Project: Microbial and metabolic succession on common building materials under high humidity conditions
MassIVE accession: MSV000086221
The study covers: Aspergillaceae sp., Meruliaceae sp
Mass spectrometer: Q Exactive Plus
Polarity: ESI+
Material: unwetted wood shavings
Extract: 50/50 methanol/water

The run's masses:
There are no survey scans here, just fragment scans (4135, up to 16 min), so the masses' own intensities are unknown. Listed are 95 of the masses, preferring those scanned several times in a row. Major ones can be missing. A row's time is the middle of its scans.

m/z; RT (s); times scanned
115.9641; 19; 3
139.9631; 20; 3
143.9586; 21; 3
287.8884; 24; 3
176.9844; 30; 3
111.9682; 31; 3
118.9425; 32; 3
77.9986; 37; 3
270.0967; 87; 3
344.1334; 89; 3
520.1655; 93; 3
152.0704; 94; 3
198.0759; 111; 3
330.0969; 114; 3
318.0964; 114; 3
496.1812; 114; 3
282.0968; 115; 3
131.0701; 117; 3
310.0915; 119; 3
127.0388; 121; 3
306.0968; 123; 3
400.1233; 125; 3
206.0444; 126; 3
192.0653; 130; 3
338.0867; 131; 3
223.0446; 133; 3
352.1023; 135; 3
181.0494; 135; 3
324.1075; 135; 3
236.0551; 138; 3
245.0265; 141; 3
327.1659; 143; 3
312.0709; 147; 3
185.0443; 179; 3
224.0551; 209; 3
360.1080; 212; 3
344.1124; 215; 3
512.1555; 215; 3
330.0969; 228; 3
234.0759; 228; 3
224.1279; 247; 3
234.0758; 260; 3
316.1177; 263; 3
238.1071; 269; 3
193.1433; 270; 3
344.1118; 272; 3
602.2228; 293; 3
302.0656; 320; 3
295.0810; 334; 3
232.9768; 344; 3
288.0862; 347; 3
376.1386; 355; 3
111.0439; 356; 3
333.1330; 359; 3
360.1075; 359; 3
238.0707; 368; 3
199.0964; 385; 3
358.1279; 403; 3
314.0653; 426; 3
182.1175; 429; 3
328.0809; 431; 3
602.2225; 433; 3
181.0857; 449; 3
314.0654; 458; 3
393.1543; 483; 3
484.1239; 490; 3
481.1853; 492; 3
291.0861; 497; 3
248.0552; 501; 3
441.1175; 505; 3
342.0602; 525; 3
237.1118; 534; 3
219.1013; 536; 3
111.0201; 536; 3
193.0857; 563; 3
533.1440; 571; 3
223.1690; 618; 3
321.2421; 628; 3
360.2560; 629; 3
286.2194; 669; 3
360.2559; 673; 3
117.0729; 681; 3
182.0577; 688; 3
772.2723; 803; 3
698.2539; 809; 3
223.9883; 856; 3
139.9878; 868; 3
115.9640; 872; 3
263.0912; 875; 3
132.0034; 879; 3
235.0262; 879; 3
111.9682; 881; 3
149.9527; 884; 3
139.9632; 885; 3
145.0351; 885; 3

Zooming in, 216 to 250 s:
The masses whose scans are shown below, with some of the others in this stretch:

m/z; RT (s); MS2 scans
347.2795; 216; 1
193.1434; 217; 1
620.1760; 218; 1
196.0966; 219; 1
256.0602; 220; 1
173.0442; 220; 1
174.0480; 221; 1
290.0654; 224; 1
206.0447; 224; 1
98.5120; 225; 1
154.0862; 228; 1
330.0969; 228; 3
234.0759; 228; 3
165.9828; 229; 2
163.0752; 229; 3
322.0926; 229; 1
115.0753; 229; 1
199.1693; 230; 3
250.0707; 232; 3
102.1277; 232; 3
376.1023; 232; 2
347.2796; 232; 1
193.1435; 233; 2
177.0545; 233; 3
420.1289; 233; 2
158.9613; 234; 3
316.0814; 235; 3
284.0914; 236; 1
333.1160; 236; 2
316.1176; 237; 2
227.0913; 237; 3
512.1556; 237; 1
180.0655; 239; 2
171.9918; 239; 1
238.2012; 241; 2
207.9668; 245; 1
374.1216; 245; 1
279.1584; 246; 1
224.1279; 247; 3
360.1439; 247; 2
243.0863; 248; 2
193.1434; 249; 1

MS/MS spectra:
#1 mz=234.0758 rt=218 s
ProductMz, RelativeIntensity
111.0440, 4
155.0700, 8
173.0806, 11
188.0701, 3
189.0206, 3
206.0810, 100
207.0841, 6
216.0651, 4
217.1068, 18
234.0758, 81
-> Likely formula C12H11NO4 ([M+H]+, ion C12H12NO4+). Estimated probability 0.97.
Peaks: 111.0440 C6H7O2+; 206.0810 C11H12NO3+ loss of CO; 234.0758 C12H12NO4+ (precursor)
Candidates for C12H11NO4 [M+H]+, with the chance of each: 4,8-dimethoxyquinoline-2-carboxylic acid, COc1cc(C(=O)O)nc2c(OC)cccc12 13%; 6,8-dimethoxyquinoline-2-carboxylic acid, COc1cc(OC)c2nc(C(=O)O)ccc2c1 4%; 5,8-dimethoxyisoquinoline-3-carboxylic acid, COc1ccc(OC)c2cc(C(=O)O)ncc12 3%; other 80%

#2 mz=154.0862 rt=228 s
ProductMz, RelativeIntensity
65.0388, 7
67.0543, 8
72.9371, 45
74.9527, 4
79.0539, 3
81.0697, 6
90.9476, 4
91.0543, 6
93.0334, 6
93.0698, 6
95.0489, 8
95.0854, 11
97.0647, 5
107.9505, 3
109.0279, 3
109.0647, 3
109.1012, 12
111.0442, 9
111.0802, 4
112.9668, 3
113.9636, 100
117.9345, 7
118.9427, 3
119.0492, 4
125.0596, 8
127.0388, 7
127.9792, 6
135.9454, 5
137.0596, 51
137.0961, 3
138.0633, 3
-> Likely formula C8H8O2 ([M+NH4]+, ion C8H12NO2+). Much of the strong signal is not assigned to this ion.

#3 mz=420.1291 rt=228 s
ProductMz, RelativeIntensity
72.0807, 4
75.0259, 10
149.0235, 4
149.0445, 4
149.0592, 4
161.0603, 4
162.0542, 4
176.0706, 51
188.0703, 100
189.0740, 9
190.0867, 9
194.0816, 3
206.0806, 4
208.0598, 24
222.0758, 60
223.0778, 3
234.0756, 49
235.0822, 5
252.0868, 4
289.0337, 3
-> Ion formula probably C20H22NO9+. Estimated probability 0.51.
Peaks: 72.0807 C4H10N+; 176.0706 C10H10NO2+; 188.0703 C11H10NO2+; 190.0867 C11H12NO2+; 206.0806 C11H12NO3+; 208.0598 C10H10NO4+; 222.0758 C11H12NO4+; 234.0756 C12H12NO4+; 252.0868 C12H14NO5+

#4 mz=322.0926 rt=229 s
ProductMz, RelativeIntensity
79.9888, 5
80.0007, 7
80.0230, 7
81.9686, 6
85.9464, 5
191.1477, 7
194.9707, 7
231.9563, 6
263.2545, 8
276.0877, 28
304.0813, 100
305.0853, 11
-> Neutral losses: H2O to 304.0813, CH2O2 to 276.0877. Formula candidates: C13H18ClN3NaO3+ 0.19. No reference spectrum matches.

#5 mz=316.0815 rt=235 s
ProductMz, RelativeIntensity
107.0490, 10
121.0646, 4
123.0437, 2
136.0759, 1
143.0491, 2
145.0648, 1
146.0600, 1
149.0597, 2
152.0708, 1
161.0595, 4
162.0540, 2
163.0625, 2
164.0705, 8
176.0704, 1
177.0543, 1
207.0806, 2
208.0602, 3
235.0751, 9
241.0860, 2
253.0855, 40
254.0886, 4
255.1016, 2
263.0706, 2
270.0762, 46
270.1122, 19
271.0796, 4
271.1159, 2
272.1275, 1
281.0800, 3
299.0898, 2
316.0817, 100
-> Ion formula probably C16H14NO6+.

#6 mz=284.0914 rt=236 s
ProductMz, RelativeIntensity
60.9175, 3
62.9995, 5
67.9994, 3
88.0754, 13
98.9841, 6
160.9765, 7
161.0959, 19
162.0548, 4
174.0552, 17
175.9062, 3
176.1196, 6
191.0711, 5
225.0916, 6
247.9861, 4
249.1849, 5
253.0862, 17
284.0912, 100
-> Likely formula C16H13NO4 ([M+H]+, ion C16H14NO4+).

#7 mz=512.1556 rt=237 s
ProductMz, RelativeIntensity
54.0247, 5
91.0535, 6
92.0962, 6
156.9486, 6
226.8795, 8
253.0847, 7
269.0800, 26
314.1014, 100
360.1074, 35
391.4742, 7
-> Formula candidates: C26H26NO10+ 0.57. If C26H26NO10+: assigned product ions: 360.1074 C18H18NO7+, 314.1014 C17H16NO5+, 269.0800 C16H13O4+, 253.0847 C16H13O3+, 91.0535 C7H7+. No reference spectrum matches.

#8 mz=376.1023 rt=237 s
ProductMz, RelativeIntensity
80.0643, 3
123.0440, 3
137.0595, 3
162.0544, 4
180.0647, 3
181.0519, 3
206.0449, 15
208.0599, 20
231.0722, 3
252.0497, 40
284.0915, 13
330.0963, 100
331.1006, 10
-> The ion is C18H18NO8+. Estimated probability 1.00. Class: Carboxylic acids and derivatives.
Peaks: 206.0449 C10H8NO4+; 208.0599 C10H10NO4+; 252.0497 C11H10NO6+; 284.0915 C16H14NO4+ loss of C2H4O4; 330.0963 C17H16NO6+ loss of CH2O2

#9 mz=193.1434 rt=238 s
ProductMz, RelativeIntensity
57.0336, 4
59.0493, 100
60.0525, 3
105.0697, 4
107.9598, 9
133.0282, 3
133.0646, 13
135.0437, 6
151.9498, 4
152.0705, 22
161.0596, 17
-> Likely formula C9H20O4 ([M+H]+, ion C9H21O4+). Estimated probability 0.95. Class: Organooxygen compounds.
Peaks: 59.0493 C3H7O+
Candidates for C9H20O4 [M+H]+, with the chance of each: 2-[2-(2-hydroxypropoxy)propoxy]propan-1-ol, CC(O)COC(C)COC(C)CO 26%; 3-[3-(3-hydroxypropoxy)propoxy]propan-1-ol, OCCCOCCCOCCCO 3%; other 71%

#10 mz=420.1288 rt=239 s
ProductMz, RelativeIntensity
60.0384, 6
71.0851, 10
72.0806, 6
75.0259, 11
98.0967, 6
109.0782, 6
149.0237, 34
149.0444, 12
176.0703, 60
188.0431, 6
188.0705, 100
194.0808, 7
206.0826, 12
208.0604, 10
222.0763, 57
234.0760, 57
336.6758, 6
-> Ion formula probably C20H22NO9+. Estimated probability 0.51.
Peaks: 71.0851 C5H11+; 72.0806 C4H10N+; 98.0967 C6H12N+; 149.0237 C8H5O3+; 149.0444 C5H9O5+; 176.0703 C10H10NO2+; 188.0705 C11H10NO2+; 194.0808 C10H12NO3+; 208.0604 C10H10NO4+; 222.0763 C11H12NO4+; 234.0760 C12H12NO4+

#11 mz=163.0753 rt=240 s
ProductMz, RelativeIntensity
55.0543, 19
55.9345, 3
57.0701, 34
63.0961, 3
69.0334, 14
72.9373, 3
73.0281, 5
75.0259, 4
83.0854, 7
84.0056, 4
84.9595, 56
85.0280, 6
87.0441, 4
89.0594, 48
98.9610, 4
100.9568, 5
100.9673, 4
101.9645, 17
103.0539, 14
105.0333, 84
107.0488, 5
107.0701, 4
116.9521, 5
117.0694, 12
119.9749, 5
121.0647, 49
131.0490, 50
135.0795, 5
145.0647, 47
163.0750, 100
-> Likely formula C10H10O2 ([M+H]+, ion C10H11O2+). Estimated probability 0.78.
Peaks: 55.0543 C4H7+; 69.0334 C4H5O+ loss of C6H6O; 73.0281 C3H5O2+ loss of C7H6; 85.0280 C4H5O2+ loss of C6H6; 87.0441 C4H7O2+ loss of C6H4; 103.0539 C8H7+ loss of C2H4O2; 105.0333 C7H5O+ loss of C3H6O; 107.0488 C7H7O+ loss of C3H4O; 117.0694 C9H9+ loss of CH2O2; 121.0647 C8H9O+ loss of C2H2O; 131.0490 C9H7O+ loss of CH4O; 135.0795 C9H11O+ loss of CO; 145.0647 C10H9O+ loss of H2O; 163.0750 C10H11O2+ (precursor)
Candidates for C10H10O2 [M+H]+, with the chance of each: Benzoylacetone, CC(=O)CC(=O)c1ccccc1 34%; other 66%

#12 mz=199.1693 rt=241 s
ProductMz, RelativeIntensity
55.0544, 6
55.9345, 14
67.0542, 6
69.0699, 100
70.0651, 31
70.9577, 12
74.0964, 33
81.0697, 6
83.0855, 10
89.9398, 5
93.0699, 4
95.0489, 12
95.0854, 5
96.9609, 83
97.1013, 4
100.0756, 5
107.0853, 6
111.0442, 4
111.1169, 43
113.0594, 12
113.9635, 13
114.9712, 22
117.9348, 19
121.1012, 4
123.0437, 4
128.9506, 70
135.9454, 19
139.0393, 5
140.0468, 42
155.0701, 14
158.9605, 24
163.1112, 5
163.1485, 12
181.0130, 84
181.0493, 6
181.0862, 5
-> Neutral losses: 2 H2O to 163.1485. By mass alone: 111.1169 C8H15+, 95.0854 C7H11+, 83.0855 C6H11+, 81.0697 C6H9+, 69.0699 C5H9+, 67.0542 C5H7+, 55.0544 C4H7+. No confident formula. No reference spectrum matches.

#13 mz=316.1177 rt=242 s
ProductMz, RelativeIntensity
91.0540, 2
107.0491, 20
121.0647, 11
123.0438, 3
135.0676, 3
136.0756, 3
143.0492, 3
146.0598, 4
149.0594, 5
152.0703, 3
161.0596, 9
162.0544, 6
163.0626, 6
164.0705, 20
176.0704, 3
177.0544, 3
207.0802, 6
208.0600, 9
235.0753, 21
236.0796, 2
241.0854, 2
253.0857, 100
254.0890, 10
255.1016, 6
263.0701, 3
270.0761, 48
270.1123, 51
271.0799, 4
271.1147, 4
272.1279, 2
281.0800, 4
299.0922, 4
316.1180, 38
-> The ion is C17H18NO5+. Estimated probability 1.00. Class: Isoquinolines and derivatives.
Peaks: 107.0491 C7H7O+; 121.0647 C8H9O+; 149.0594 C9H9O2+; 161.0596 C10H9O2+; 162.0544 C9H8NO2+; 164.0705 C9H10NO2+; 207.0802 C15H11O+; 208.0600 C10H10NO4+; 235.0753 C16H11O2+; 253.0857 C16H13O3+ loss of CH5NO2; 255.1016 C16H15O3+ loss of CH3NO2; 270.0761 C15H12NO4+ loss of C2H6O; 270.1123 C16H16NO3+ loss of CH2O2; 281.0800 C17H13O4+ loss of H2O + NH3; 299.0922 C17H15O5+ loss of NH3; 316.1180 C17H18NO5+ (precursor)

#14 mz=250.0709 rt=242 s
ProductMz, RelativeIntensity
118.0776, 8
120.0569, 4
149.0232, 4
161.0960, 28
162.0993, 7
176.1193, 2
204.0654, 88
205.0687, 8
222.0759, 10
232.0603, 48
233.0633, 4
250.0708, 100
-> Likely formula C12H11NO5 ([M+H]+, ion C12H12NO5+). Estimated probability 0.87.
Peaks: 149.0232 C8H5O3+; 204.0654 C11H10NO3+ loss of CH2O2; 222.0759 C11H12NO4+ loss of CO; 232.0603 C12H10NO4+ loss of H2O; 250.0708 C12H12NO5+ (precursor)

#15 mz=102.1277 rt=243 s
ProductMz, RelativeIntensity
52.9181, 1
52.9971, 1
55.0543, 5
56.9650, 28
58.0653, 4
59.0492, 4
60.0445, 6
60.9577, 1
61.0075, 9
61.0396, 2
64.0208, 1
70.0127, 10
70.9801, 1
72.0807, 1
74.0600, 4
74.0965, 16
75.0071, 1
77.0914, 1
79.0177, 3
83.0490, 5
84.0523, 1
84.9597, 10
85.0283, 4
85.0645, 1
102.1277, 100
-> The ion is C6H16N+.

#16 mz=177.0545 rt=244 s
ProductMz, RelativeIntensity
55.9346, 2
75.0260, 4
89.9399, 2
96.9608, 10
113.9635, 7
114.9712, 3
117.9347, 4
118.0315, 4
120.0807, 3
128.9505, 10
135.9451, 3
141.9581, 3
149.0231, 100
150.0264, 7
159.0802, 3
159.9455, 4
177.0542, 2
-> Tentatively Monoethyl phthalate, CCOC(=O)c1ccccc1C(=O)O (C10H10O4, [M+H-H2O]+). Estimated probability 0.52.
Peaks: 149.0231 C8H5O3+ loss of C2H4; 177.0542 C10H9O3+ (precursor)
Candidates for C10H10O4 [M+H-H2O]+, with the chance of each: Monoethyl phthalate, CCOC(=O)c1ccccc1C(=O)O 52%; other 48%

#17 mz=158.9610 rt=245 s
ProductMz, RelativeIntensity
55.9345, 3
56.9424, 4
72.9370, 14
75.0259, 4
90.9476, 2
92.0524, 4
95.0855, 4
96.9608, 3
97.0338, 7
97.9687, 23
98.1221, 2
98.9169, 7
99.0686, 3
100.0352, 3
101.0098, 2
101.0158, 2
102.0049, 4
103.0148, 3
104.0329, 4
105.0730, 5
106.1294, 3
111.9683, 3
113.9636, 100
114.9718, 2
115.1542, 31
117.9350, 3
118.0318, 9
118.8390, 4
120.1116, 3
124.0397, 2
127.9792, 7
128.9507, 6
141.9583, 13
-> Likely inorganic or metal-containing ion. Estimated probability 0.80.

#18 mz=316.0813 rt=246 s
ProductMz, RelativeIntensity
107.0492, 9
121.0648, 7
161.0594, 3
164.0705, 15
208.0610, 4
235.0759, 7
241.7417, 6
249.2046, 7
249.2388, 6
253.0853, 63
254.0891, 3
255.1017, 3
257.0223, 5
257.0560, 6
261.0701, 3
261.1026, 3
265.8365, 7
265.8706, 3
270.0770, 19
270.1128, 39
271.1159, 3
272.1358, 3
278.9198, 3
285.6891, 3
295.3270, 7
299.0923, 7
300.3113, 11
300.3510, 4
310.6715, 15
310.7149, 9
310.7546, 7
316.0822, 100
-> Ion formula probably C16H14NO6+.

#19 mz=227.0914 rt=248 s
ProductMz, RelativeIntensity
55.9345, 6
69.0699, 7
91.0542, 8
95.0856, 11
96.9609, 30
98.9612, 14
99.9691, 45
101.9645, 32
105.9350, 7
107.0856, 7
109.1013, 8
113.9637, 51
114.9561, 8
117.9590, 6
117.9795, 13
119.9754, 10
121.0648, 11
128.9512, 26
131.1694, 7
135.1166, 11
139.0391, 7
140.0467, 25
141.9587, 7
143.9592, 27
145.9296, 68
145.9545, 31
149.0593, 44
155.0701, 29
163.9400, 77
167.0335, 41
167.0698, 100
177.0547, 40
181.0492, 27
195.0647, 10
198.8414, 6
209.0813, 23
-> Likely formula C11H14O5 ([M+H]+, ion C11H15O5+). Much of the strong signal is not assigned to this ion.

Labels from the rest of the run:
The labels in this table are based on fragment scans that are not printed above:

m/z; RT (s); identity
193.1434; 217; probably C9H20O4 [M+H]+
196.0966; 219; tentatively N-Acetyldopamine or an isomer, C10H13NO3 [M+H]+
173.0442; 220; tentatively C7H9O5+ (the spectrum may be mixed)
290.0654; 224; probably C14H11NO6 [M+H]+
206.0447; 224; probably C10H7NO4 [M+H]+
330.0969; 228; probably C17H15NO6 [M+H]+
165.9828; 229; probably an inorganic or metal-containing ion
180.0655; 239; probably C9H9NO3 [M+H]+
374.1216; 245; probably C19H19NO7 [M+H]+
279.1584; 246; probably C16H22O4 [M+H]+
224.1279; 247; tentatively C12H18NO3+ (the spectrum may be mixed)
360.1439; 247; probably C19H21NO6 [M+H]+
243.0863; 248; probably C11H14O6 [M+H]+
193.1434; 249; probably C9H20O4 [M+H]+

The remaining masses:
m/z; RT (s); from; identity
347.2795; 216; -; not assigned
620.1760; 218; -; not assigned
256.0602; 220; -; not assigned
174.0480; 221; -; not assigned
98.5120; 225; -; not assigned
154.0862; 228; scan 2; probably C8H8O2 [M+NH4]+ (the spectrum may be mixed)
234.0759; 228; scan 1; probably C12H11NO4 [M+H]+
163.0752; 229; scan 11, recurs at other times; probably C10H10O2 [M+H]+ (perhaps background, or a peak's tail)
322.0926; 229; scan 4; not assigned
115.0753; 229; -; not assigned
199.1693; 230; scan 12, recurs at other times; not assigned (perhaps background, or a peak's tail)
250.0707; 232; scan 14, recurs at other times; probably C12H11NO5 [M+H]+ (perhaps background, or a peak's tail)
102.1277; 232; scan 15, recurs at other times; probably C6H16N+ (perhaps background, or a peak's tail)
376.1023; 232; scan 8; C18H18NO8+
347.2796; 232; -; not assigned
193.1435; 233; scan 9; probably C9H20O4 [M+H]+
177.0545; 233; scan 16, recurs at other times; tentatively Monoethyl phthalate, C10H10O4 [M+H-H2O]+, usually a lab contaminant (perhaps background, or a peak's tail)
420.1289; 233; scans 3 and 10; tentatively C20H22NO9+
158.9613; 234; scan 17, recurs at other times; probably an inorganic or metal-containing ion (perhaps background, or a peak's tail)
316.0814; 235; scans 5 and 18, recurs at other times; tentatively C16H14NO6+ (perhaps background, or a peak's tail)
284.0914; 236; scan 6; probably C16H13NO4 [M+H]+
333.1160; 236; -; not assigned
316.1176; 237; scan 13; C17H18NO5+
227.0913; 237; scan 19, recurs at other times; probably C11H14O5 [M+H]+ (the spectrum may be mixed) (perhaps background, or a peak's tail)
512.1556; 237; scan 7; not assigned
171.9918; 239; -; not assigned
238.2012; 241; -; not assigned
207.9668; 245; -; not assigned